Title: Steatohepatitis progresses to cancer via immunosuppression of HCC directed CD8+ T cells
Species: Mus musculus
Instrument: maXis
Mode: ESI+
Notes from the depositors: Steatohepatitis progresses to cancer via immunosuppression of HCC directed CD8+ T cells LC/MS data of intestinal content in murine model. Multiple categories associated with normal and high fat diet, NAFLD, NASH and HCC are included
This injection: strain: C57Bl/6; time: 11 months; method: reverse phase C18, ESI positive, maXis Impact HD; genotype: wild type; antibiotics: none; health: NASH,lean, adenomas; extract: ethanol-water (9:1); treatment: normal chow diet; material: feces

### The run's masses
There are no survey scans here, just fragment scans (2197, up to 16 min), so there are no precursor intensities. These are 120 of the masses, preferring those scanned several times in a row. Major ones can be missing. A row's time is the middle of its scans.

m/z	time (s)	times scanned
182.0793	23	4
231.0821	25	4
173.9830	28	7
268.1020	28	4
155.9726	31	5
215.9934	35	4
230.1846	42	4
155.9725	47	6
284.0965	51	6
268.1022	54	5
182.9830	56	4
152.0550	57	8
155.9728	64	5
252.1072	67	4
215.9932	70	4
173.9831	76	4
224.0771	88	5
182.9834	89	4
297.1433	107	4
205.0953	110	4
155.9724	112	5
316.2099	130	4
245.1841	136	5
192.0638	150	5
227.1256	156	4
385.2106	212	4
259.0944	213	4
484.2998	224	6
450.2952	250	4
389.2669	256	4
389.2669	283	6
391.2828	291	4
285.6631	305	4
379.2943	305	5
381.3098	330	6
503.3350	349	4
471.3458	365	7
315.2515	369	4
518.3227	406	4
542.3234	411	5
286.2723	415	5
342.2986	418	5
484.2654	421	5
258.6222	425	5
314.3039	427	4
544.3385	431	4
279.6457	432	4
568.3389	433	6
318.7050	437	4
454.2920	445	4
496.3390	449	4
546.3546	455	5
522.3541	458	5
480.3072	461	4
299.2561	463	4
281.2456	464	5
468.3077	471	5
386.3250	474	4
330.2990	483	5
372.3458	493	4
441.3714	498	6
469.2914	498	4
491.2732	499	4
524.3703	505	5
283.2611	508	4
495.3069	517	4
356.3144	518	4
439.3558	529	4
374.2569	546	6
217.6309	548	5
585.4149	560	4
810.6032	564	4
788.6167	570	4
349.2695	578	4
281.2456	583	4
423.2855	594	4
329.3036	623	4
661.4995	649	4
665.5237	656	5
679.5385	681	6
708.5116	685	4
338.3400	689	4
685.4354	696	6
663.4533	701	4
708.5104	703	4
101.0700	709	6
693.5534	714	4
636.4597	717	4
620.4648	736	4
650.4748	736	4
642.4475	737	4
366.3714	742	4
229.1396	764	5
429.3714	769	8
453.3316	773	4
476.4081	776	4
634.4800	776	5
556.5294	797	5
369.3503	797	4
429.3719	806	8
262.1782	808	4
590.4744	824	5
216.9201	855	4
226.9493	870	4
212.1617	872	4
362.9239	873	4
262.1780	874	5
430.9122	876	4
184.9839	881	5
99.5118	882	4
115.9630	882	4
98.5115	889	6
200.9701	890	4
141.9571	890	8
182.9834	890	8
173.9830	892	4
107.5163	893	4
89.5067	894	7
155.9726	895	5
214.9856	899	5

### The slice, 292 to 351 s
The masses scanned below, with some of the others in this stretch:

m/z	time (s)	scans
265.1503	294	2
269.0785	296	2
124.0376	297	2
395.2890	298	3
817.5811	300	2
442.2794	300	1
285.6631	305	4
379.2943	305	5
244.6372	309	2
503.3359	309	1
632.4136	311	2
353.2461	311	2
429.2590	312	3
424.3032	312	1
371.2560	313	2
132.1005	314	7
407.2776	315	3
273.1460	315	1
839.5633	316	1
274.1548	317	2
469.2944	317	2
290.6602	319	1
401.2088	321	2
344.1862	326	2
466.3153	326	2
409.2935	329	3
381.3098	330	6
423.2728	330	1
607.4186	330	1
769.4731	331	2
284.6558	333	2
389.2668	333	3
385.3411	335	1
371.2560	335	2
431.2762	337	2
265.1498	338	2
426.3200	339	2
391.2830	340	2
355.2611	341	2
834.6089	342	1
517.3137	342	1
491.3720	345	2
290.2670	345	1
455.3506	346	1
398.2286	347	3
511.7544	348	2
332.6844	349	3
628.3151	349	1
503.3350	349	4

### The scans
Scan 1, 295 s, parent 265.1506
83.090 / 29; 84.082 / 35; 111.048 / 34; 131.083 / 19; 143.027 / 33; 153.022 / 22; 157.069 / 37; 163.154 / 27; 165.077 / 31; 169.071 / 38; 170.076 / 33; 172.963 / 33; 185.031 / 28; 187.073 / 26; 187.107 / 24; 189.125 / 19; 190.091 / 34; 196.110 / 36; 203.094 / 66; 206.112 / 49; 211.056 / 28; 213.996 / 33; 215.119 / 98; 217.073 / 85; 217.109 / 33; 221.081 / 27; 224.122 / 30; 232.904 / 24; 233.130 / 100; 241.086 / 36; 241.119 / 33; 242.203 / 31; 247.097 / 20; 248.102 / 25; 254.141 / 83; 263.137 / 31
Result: Small ions: 163.154 C6H19N4O+, 84.082 C5H10N+. No formula scored well. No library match.

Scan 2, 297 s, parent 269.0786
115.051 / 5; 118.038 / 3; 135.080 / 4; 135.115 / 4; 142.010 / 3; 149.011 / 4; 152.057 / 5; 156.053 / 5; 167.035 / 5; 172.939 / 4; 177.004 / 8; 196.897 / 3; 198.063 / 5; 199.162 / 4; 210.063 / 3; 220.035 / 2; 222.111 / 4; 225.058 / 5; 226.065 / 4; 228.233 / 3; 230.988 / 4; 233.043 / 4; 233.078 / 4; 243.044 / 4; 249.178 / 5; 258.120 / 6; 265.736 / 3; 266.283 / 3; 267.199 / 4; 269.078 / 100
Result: Ion formula probably C16H13O4+. This scan alone may not settle the call.

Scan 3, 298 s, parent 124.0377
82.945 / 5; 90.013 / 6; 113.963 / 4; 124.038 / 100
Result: Ion formula probably C4H7NNaO2+. This scan alone may not settle the call.

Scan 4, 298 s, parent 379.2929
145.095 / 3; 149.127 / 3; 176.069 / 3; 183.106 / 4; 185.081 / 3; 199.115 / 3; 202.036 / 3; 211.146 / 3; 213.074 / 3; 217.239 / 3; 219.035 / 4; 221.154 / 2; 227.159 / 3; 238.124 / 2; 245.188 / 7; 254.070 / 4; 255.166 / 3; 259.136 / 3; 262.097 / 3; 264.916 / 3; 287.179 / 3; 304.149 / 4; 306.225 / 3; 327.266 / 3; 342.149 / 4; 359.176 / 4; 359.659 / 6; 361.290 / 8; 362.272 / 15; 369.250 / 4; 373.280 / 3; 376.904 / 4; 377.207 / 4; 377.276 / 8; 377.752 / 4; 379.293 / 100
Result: Ion formula probably C22H39N2O3+. This scan alone may not settle the call.

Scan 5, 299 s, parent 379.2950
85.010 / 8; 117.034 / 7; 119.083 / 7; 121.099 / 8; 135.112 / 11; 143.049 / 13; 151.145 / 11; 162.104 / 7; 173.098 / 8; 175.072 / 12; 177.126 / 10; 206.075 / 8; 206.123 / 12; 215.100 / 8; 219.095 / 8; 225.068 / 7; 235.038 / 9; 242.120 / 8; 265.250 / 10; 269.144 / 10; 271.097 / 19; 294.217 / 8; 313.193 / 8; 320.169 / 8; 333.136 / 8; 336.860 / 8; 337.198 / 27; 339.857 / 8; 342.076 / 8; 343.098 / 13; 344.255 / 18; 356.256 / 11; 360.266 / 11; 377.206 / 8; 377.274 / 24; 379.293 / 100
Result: Ion formula probably C22H39N2O3+. This scan alone may not settle the call.

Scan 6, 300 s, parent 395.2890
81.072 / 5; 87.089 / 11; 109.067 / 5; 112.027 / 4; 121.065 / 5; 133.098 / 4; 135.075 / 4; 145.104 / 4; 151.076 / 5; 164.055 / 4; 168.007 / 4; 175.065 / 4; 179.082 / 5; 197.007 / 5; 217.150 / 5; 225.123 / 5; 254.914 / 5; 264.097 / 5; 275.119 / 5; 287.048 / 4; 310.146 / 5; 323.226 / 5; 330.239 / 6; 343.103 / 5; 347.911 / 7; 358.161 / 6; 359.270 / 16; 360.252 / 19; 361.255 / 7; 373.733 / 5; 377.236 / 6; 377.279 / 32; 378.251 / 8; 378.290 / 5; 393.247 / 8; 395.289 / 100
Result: Ion formula probably C22H39N2O4+. This scan alone may not settle the call.

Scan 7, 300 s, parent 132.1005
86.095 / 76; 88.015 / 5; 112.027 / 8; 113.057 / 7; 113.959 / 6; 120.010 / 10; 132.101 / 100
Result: [M+H]+ of C6H13NO2; a weak lead is Leucine, CC(C)CC(N)C(=O)O or something close to it. This scan alone may not settle the call. Confidence 0.58.
Annotated peaks:
- 132.101 precursor
- 86.095 C5H12N+ loss of CH2O2

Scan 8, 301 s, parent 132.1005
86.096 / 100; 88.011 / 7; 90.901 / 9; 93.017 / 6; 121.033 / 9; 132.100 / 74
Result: Neutral losses: CH2O2 to 86.096. Small ions: 86.096 C5H12N+. Formula candidates: C6H14NO2+ 0.28. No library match.

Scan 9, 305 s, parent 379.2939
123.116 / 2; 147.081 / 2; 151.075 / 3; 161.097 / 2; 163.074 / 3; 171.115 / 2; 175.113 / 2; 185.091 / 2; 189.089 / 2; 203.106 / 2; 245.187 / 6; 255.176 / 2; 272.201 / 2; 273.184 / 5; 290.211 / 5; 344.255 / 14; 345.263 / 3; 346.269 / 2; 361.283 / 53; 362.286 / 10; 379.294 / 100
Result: Ion C22H39N2O3+, likely [M+H]+ of C22H38N2O3; structure open. Confidence 0.79.
Annotated peaks:
- 379.294 precursor
- 361.283 C22H37N2O2+ loss of H2O
- 344.255 C22H34NO2+ loss of H2O + NH3
- 290.211 C18H28NO2+ loss of C4H11NO
- 245.187 C12H25N2O3+
- 185.091 C8H13N2O3+
- 175.113 C12H15O+
- 171.115 C13H15+
- 163.074 C10H11O2+
- 151.075 C9H11O2+
- 123.116 C9H15+

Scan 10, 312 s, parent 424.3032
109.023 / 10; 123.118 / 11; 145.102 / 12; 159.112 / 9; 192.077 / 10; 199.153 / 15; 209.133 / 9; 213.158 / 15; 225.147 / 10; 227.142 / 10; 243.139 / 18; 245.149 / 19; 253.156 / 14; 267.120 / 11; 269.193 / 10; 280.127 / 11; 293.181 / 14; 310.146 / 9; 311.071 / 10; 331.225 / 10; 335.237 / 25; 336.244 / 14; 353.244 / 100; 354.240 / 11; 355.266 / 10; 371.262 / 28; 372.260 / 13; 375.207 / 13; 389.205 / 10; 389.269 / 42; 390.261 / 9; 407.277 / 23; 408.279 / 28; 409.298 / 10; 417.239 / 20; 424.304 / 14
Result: Ion formula probably C24H42NO5+. Confidence 0.68. Likely class: Steroids and steroid derivatives.
Annotated peaks:
- 424.304 precursor
- 408.279 C23H38NO5+ loss of CH4
- 407.277 C24H39O5+ loss of NH3
- 390.261 C23H36NO4+
- 389.269 C24H37O4+ loss of H2O + NH3
- 353.244 C24H33O2+
- 335.237 C24H31O+
- 331.225 C21H31O3+
- 267.120 C14H19O5+
- 227.142 C16H19O+
- 225.147 C13H21O3+
- 209.133 C16H17+
- 145.102 C11H13+
- 123.118 C9H15+

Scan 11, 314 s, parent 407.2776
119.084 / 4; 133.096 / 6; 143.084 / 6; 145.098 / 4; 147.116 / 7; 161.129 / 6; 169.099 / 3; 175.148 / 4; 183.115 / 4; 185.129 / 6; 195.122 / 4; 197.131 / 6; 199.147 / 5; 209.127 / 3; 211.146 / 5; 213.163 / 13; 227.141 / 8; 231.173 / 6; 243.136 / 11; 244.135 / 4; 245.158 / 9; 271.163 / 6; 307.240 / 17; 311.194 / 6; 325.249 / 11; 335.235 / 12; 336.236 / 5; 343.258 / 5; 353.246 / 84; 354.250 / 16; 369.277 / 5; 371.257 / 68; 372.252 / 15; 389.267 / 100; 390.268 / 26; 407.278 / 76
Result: C24H38O5, [M+H]+: 3-alpha-7-beta-12-keto or an isomer (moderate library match). O=C1CC2C(C(O)CC3CC(O)CCC32C)C2CCC(C(C)CCC(=O)O)C12C Alternative with the same formula: 7-Ketodeoxycholic acid (CC(CCC(=O)O)C1CCC2C3C(=O)CC4CC(O)CCC4(C)C3CC(O)C12C). (Steroids and steroid derivatives).
Annotated peaks:
- 407.278 precursor
- 389.267 C24H37O4+ loss of H2O
- 371.257 C24H35O3+ loss of 2 H2O
- 353.246 C24H33O2+ loss of 3 H2O
- 335.235 C24H31O+
- 325.249 C23H33O+
- 307.240 C23H31+
- 231.173 C16H23O+
- 213.163 C16H21+
- 211.146 C16H19+
- 199.147 C15H19+
- 197.131 C15H17+
- 183.115 C14H15+
- 169.099 C13H13+
- 147.116 C11H15+
- 143.084 C11H11+
- 119.084 C9H11+

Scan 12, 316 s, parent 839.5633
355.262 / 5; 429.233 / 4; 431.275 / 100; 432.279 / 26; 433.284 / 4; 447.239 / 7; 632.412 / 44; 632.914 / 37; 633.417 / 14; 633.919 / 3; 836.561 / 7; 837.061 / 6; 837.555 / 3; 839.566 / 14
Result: Composition C48H80NaO10+; not identified further.

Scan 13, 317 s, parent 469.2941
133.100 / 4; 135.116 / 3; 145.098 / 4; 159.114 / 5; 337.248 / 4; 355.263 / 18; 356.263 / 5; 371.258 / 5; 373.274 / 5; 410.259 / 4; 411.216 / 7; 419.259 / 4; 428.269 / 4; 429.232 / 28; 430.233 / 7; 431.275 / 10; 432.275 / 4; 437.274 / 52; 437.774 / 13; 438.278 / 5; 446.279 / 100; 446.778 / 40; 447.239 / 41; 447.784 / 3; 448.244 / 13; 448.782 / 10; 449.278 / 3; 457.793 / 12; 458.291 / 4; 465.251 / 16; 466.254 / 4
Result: Ion formula probably C29H41O5+. Another ion of the same compound would help confirm this. Much of the strong signal is not assigned to this ion.

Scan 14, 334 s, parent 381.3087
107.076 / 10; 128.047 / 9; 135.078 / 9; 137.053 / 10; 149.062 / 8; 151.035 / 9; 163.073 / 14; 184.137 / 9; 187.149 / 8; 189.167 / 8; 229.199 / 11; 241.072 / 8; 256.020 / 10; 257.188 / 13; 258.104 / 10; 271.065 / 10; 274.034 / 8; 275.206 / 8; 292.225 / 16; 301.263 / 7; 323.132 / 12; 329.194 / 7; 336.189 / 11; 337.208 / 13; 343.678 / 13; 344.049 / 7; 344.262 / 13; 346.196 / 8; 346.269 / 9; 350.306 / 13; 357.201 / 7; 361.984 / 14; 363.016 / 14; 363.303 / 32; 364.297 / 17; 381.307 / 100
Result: Ion formula probably C22H41N2O3+. This scan alone may not settle the call.

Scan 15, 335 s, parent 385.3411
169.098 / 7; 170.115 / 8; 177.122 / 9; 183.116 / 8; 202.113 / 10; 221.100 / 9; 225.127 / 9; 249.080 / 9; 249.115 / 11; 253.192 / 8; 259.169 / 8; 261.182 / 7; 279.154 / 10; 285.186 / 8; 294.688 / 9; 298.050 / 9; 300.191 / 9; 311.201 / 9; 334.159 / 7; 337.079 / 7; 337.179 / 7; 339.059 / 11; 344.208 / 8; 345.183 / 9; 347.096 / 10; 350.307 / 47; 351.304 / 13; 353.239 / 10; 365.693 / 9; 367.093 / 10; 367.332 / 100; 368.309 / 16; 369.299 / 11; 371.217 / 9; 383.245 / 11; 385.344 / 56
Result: Ion formula probably C22H45N2O3+. Confidence 0.61.
Annotated peaks:
- 385.344 precursor
- 367.332 C22H43N2O2+ loss of H2O
- 351.304 C21H39N2O2+
- 350.307 C22H40NO2+ loss of H2O + NH3
- 183.116 C14H15+
- 177.122 C7H17N2O3+
- 169.098 C8H13N2O2+

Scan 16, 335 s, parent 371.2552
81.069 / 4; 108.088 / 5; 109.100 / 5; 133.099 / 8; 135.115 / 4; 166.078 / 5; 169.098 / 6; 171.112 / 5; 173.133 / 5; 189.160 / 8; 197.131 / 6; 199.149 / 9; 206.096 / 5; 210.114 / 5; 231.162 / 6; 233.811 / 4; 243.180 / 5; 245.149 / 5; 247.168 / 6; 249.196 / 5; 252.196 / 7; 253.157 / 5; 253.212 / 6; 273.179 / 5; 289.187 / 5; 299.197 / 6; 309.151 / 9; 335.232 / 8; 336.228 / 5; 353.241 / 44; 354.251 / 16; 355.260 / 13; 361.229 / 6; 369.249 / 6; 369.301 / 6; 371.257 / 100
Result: Composition C24H35O3+; not identified further. This scan alone may not settle the call.

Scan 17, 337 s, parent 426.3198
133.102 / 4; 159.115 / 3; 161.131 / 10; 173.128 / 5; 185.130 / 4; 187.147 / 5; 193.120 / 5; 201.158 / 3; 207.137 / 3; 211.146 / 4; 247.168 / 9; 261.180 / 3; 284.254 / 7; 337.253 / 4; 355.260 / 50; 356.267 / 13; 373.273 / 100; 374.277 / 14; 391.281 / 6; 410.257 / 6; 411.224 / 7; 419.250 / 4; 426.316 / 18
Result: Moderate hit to cholic acid, CC(CCC(=O)O)C1CCC2C3C(O)CC4CC(O)CCC4(C)C3CC(O)C12C; C24H40O5 as [M+NH4]+. The formula is firmer than the structure.
Annotated peaks:
- 426.316 precursor
- 391.281 C24H39O4+ loss of H2O + NH3
- 373.273 C24H37O3+ loss of 2 H2O + NH3
- 355.260 C24H35O2+
- 337.253 C24H33O+
- 161.131 C12H17+
- 133.102 C10H13+

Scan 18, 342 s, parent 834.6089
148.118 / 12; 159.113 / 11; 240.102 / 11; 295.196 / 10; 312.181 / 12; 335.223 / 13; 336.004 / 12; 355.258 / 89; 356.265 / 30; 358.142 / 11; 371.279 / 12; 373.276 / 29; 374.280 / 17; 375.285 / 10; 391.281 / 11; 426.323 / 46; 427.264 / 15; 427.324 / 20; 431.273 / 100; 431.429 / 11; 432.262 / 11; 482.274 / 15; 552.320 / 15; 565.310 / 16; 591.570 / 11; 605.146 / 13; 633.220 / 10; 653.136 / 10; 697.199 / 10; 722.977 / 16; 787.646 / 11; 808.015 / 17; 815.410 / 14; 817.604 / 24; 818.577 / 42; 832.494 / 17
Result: Appears at about the same time as scan 17, and together they fit one molecule, C24H40O5, as [M+NH4]+ there and [2M+NH4]+ here. The ion is then C48H84NO10+.
Annotated peaks:
- 818.577 C47H80NO10+ loss of CH4
- 591.570 C39H75O3+
- 552.320 C29H46NO9+
- 482.274 C25H40NO8+
- 432.262 C21H38NO8+
- 431.429 C30H55O+
- 431.273 C33H35+
- 426.323 C24H44NO5+
- 391.281 C24H39O4+
- 375.285 C24H39O3+
- 373.276 C24H37O3+
- 371.279 C21H39O5+
- 358.142 C23H20NO3+
- 335.223 C20H31O4+
- 312.181 C16H26NO5+
- 240.102 C15H14NO2+

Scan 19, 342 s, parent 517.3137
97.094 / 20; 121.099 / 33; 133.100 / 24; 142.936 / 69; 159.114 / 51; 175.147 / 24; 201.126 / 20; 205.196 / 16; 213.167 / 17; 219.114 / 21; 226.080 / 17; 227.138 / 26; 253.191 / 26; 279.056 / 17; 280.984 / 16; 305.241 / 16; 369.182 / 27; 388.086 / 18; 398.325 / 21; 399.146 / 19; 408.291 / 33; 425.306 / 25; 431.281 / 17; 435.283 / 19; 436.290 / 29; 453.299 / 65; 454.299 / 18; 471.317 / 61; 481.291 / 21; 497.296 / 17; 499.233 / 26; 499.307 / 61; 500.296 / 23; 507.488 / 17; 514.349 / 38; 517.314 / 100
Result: Composition C30H45O7+; not identified further. This scan alone may not settle the call. Much of the strong signal is not assigned to this ion.

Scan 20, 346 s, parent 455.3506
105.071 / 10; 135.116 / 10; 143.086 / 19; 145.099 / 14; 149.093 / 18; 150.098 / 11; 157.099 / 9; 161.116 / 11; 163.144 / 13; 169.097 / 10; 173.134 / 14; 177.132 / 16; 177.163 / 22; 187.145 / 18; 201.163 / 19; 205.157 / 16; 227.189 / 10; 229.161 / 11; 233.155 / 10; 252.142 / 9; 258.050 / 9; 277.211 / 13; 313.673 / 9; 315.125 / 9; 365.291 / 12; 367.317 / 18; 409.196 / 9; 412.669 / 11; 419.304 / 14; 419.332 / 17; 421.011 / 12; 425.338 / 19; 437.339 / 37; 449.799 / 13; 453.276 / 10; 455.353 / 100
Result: Ion formula probably C30H47O3+.

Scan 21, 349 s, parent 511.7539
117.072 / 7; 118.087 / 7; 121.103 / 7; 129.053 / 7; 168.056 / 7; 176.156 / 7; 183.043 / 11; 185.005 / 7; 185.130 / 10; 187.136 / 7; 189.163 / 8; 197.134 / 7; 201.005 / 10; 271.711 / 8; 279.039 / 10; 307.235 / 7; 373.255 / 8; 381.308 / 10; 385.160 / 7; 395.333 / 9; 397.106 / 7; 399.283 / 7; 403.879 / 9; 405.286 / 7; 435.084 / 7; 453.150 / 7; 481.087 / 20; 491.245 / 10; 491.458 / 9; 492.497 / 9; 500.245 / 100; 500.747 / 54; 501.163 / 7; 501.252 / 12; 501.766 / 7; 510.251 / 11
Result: Small ions: 121.103 C9H13+, 118.087 C5H12NO2+. No formula scored well. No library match.

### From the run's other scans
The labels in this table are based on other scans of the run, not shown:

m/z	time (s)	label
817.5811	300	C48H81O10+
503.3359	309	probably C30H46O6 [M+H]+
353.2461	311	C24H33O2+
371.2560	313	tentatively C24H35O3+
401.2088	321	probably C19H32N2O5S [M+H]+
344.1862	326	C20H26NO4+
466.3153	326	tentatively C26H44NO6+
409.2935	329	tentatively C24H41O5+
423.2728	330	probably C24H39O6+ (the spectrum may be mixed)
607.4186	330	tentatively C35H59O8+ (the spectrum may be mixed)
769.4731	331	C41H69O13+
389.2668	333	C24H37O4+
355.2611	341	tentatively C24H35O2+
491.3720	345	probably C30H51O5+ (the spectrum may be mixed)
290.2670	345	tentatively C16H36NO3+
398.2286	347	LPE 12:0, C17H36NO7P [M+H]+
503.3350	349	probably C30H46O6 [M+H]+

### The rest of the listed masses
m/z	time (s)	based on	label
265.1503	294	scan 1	unlabelled
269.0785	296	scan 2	tentatively C16H13O4+
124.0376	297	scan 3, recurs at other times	tentatively C4H7NNaO2+ (perhaps background, or a peak's tail)
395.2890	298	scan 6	tentatively C22H39N2O4+
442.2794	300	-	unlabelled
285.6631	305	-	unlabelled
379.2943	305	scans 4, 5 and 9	probably C22H38N2O3 [M+H]+
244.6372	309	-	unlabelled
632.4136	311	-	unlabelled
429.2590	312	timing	probably [M+Na]+ of the molecule that gives 407.2776 (tentatively 3-alpha-7-beta-12-keto or an isomer)
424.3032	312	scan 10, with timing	probably [M+NH4]+ of the molecule that gives 407.2776 (tentatively 3-alpha-7-beta-12-keto or an isomer)
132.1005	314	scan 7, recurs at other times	tentatively Leucine or an isomer, C6H13NO2 [M+H]+ (perhaps background, or a peak's tail)
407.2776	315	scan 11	tentatively 3-alpha-7-beta-12-keto or an isomer, C24H38O5 [M+H]+
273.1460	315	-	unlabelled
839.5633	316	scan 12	probably C48H80NaO10+
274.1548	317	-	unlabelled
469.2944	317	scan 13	tentatively C29H41O5+ (the spectrum may be mixed)
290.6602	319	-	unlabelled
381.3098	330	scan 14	tentatively C22H41N2O3+
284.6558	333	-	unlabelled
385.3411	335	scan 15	tentatively C22H45N2O3+
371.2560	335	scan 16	probably C24H35O3+
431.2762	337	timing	probably [M+Na]+ of the molecule that gives 426.3200 (tentatively cholic acid or an isomer)
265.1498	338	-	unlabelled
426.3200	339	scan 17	tentatively cholic acid or an isomer, C24H40O5 [M+NH4]+
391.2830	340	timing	probably [M+H-H2O]+ of the molecule that gives 426.3200 (tentatively cholic acid or an isomer)
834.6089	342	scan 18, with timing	probably [2M+NH4]+ of the molecule that gives 426.3200 (tentatively cholic acid or an isomer)
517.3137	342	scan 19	probably C30H45O7+ (the spectrum may be mixed)
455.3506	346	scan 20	tentatively C30H47O3+
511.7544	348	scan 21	unlabelled
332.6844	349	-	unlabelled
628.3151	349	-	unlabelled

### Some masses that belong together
- At 315 s, 3 masses probably come from one molecule, tentatively 3-alpha-7-beta-12-keto or an isomer (C24H38O5): 407.2776 [M+H]+, 429.2590 [M+Na]+ and 424.3032 [M+NH4]+.
- At 339 s, 4 masses probably come from one molecule, tentatively cholic acid or an isomer (C24H40O5): 426.3200 [M+NH4]+, 431.2762 [M+Na]+, 391.2830 [M+H-H2O]+ and 834.6089 [2M+NH4]+.